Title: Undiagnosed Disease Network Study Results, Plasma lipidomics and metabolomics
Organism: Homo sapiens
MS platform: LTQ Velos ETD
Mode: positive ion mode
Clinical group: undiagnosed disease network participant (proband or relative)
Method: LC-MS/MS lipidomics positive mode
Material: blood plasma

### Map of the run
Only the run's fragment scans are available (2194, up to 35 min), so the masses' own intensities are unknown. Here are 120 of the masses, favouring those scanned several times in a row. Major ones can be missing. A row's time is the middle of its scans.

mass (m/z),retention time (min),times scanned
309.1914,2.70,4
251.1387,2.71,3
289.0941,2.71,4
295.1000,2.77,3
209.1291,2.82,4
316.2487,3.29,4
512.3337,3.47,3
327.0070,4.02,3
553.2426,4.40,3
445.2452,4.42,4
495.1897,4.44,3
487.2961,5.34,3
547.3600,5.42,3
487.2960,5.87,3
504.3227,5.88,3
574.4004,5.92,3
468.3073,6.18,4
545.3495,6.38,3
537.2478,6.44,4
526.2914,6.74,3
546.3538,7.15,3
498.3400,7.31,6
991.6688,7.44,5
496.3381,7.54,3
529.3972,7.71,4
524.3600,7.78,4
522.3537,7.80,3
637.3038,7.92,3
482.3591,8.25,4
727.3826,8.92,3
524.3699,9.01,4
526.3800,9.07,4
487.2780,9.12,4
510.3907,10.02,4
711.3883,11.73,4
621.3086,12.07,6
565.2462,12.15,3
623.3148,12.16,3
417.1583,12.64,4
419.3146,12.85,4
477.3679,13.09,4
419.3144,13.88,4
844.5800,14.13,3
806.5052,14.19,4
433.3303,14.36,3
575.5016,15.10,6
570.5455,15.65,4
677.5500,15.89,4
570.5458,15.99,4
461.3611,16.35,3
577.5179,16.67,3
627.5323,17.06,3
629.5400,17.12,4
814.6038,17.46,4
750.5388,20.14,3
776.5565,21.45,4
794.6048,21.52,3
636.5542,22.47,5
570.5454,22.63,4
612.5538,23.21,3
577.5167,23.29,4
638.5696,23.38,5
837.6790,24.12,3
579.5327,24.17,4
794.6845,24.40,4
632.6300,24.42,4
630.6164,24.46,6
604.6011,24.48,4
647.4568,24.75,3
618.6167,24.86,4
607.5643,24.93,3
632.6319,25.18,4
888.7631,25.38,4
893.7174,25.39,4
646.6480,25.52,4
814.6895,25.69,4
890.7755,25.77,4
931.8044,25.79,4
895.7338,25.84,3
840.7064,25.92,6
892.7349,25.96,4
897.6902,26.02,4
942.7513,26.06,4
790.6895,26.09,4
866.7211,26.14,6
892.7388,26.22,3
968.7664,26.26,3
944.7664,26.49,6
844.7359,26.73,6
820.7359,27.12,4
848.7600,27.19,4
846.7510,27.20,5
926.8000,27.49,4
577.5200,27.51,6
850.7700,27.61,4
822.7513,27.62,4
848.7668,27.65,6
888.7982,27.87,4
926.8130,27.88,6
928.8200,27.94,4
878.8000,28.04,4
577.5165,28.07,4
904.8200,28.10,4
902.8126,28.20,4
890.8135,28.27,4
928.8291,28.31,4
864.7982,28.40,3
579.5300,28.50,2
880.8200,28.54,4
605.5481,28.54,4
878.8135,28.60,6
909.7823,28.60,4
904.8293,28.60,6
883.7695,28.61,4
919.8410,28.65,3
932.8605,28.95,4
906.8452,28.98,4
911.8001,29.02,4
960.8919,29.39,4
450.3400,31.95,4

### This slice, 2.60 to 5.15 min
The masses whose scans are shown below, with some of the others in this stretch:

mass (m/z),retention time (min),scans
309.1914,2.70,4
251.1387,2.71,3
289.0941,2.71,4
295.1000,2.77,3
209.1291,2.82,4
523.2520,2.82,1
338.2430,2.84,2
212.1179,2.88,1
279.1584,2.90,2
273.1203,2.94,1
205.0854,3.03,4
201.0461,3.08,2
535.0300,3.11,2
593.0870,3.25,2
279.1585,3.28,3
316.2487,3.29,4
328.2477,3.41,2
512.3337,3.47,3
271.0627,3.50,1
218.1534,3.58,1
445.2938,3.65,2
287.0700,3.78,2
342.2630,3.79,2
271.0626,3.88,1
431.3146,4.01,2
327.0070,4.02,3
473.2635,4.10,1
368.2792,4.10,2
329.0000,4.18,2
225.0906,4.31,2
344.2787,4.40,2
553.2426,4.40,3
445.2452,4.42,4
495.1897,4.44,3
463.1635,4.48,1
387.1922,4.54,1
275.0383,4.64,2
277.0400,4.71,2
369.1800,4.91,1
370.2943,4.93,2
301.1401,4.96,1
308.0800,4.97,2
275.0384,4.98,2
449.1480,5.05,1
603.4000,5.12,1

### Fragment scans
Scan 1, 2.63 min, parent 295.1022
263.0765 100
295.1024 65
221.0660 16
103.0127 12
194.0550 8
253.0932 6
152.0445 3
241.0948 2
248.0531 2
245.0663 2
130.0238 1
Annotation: Precursor loses CH4O to 263.0765. Formula candidates: C12H15N4O5+ 0.73. Top candidate: [M+H]+ of C12H14N4O5. Assuming C12H15N4O5+: peaks explained: 263.0765 C11H11N4O4+, 253.0932 C10H13N4O4+, 221.0660 C9H9N4O3+, 194.0550 C8H8N3O3+, 103.0127 C2H3N2O3+.

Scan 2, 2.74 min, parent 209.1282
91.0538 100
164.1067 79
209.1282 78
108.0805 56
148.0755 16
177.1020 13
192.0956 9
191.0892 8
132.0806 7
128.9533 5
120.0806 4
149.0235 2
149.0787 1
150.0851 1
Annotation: The ion is C11H17N2O2+. Likely class: Carboxylic acids and derivatives.
Fragment ions:
- 91.0538 C7H7+
- 108.0805 C7H10N+
- 132.0806 C9H10N+ (loss of C2H7NO2)
- 148.0755 C9H10NO+ (loss of C2H7NO)
- 164.1067 C10H14NO+ (loss of CH3NO)
- 177.1020 C10H13N2O+ (loss of CH4O)
- 209.1282 C11H17N2O2+ precursor

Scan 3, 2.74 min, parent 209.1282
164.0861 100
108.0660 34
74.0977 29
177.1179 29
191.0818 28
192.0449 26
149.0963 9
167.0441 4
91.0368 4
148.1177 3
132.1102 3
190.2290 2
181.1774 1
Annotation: The ion is C11H17N2O2+. This scan alone may not settle the call. Much of the strong signal is not assigned to this ion.

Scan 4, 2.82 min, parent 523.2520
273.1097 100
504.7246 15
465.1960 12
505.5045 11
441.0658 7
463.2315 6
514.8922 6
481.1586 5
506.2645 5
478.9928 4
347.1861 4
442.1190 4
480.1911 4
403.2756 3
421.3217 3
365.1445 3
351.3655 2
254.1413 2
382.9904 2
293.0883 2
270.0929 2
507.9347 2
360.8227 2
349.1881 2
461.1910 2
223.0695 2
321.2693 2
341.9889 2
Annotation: Likely Lacosamide, COCC(NC(C)=O)C(=O)NCc1ccccc1 (C13H18N2O3, [2M+Na]+). Likely class: Carboxylic acids and derivatives. Another ion of the same compound would help confirm this.
Fragment ions:
- 463.2315 C24H32N4NaO4+ (loss of C2H4O2)

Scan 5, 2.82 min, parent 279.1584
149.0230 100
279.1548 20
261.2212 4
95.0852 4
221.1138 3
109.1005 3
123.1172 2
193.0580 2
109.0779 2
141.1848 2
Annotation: Tentatively Dibutyl phthalate, CCCCOC(=O)c1ccccc1C(=O)OCCCC or a related isomer (C16H22O4, [M+H]+). Likely class: Benzene and substituted derivatives.
Fragment ions:
- 149.0230 C8H5O3+

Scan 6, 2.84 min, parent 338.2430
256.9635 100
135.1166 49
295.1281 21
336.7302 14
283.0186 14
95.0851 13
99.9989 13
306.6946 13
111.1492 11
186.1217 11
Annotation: Small ions: 135.1166 C10H15+, 95.0851 C7H11+.

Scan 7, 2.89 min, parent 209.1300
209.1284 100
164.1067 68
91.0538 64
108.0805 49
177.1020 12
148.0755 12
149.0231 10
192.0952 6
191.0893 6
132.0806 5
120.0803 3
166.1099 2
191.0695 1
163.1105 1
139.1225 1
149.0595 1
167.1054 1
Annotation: Small ions: 164.1067 C10H14NO+, 132.0806 C9H10N+, 108.0805 C7H10N+, 91.0538 C7H7+.

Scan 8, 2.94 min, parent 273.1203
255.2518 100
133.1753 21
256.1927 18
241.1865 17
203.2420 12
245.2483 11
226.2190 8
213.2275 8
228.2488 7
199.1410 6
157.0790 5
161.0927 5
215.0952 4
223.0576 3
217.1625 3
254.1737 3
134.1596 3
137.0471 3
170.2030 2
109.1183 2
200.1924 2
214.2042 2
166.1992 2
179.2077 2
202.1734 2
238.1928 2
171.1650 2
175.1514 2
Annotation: The ion is C13H18N2NaO3+. Another ion of the same compound would help confirm this. Much of the strong signal is not assigned to this ion.

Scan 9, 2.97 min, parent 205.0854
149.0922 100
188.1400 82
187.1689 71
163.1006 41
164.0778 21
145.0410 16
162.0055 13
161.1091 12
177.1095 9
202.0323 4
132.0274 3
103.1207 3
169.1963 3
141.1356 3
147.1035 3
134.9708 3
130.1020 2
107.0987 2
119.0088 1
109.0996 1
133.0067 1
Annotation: Ion formula probably C12H13O3+. This scan alone may not settle the call. Much of the strong signal is not assigned to this ion.

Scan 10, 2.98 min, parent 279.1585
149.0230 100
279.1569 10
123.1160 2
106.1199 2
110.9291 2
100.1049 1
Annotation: Likely formula C16H22O4 ([M+H]+, ion C16H23O4+). Likely class: Benzene and substituted derivatives.
Fragment ions:
- 149.0230 C8H5O3+
- 279.1569 C16H23O4+ precursor

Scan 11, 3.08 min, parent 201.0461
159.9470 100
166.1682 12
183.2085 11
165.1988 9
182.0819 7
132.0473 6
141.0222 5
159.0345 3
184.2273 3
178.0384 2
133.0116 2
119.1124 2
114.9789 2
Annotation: The ion is C13H10Cl+. This scan alone may not settle the call. Much of the strong signal is not assigned to this ion.

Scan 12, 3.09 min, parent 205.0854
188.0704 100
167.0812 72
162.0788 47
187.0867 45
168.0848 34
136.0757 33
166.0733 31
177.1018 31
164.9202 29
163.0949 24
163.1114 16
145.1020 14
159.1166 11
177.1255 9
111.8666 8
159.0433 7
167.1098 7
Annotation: Ion formula probably C12H13O3+. This scan alone may not settle the call.

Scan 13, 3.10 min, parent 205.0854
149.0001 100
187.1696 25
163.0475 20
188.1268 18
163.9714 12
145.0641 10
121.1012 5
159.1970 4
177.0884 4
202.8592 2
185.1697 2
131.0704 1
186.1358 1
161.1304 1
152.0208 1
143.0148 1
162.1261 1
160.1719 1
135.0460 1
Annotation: Ion formula probably C12H13O3+. This scan alone may not settle the call. Much of the strong signal is not assigned to this ion.

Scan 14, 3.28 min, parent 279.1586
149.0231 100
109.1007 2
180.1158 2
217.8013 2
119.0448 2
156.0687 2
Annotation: Likely formula C16H22O4 ([M+H]+, ion C16H23O4+). Likely class: Benzene and substituted derivatives.
Fragment ions:
- 149.0231 C8H5O3+

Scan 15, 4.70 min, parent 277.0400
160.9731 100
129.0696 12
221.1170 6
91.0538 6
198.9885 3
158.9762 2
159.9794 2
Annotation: No annotation.

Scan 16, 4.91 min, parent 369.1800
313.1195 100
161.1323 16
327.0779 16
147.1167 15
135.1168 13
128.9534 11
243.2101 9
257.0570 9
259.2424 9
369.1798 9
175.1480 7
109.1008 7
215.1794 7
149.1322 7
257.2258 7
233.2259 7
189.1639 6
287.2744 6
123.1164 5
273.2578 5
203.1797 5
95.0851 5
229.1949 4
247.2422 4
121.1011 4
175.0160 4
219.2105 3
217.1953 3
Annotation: Ion formula probably C21H25N2O4+.

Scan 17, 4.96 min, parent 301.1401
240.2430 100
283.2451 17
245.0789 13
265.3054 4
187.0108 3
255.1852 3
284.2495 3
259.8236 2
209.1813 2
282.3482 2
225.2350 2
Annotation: Ion formula probably C16H22NaO4+.

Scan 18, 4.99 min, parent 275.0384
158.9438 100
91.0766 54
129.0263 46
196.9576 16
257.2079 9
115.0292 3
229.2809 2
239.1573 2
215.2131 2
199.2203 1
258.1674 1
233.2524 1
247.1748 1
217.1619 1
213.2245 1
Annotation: The ion is C16H13Cl2+. This scan alone may not settle the call. Much of the strong signal is not assigned to this ion.

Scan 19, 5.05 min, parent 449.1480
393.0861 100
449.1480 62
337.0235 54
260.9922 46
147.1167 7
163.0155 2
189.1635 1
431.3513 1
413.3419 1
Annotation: Precursor loses C4H8 to 393.0861. Small ions: 147.1167 C11H15+. Formula candidates: C19H31O8P2+ 0.19.

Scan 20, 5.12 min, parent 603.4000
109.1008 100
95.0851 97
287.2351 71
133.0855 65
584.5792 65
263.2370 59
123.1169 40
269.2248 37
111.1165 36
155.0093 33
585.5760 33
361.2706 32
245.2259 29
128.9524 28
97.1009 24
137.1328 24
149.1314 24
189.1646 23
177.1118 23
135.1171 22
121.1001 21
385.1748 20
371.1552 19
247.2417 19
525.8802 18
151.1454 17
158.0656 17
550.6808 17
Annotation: Small ions: 137.1328 C10H17+, 135.1171 C10H15+, 133.0855 C6H13O3+, 123.1169 C9H15+, 111.1165 C8H15+, 109.1008 C8H13+, 97.1009 C7H13+, 95.0851 C7H11+.

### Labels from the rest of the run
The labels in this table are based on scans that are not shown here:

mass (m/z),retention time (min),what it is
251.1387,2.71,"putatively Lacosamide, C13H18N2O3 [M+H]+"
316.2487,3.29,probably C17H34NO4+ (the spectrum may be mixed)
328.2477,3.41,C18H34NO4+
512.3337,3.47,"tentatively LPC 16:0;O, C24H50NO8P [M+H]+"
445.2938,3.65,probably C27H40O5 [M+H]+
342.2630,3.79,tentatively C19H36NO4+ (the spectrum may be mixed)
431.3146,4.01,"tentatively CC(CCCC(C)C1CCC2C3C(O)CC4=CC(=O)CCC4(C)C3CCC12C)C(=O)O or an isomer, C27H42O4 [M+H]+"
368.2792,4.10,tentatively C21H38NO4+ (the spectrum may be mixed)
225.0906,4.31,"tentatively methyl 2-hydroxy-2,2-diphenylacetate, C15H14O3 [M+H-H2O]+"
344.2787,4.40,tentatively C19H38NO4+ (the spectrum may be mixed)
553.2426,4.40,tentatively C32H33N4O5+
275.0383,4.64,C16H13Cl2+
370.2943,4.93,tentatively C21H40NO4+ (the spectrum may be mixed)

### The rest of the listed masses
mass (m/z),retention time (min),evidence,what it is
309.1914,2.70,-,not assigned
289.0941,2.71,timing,probably [M+K]+ of the molecule that gives 251.1387 (putatively Lacosamide)
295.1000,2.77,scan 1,not assigned
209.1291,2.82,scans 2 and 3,C11H17N2O2+
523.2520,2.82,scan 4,"likely Lacosamide, C13H18N2O3 [2M+Na]+"
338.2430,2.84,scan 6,not assigned
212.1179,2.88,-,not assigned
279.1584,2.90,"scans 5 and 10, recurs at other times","tentatively Dibutyl phthalate or an isomer, C16H22O4 [M+H]+, usually a lab contaminant (perhaps background, or a peak's tail)"
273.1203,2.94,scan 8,probably C13H18N2NaO3+ (the spectrum may be mixed)
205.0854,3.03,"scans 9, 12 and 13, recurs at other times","tentatively C12H13O3+ (the spectrum may be mixed) (perhaps background, or a peak's tail)"
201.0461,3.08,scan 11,probably C13H10Cl+ (the spectrum may be mixed)
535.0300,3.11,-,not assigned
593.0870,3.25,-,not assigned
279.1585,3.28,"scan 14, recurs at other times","probably C16H22O4 [M+H]+ (perhaps background, or a peak's tail)"
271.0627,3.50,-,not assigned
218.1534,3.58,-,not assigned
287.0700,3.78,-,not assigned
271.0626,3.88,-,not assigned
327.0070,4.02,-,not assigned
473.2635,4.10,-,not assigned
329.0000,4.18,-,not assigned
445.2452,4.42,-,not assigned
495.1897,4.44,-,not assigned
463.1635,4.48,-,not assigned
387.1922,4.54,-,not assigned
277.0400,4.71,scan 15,not assigned
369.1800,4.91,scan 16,tentatively C21H25N2O4+
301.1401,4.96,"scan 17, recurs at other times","tentatively C16H22NaO4+ (perhaps background, or a peak's tail)"
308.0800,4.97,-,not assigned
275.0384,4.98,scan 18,probably C16H13Cl2+ (the spectrum may be mixed)
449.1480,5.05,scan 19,not assigned
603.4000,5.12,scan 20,not assigned

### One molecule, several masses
- At 2.71 min, 2 masses probably come from one molecule, putatively Lacosamide (C13H18N2O3): 251.1387 [M+H]+ and 289.0941 [M+K]+.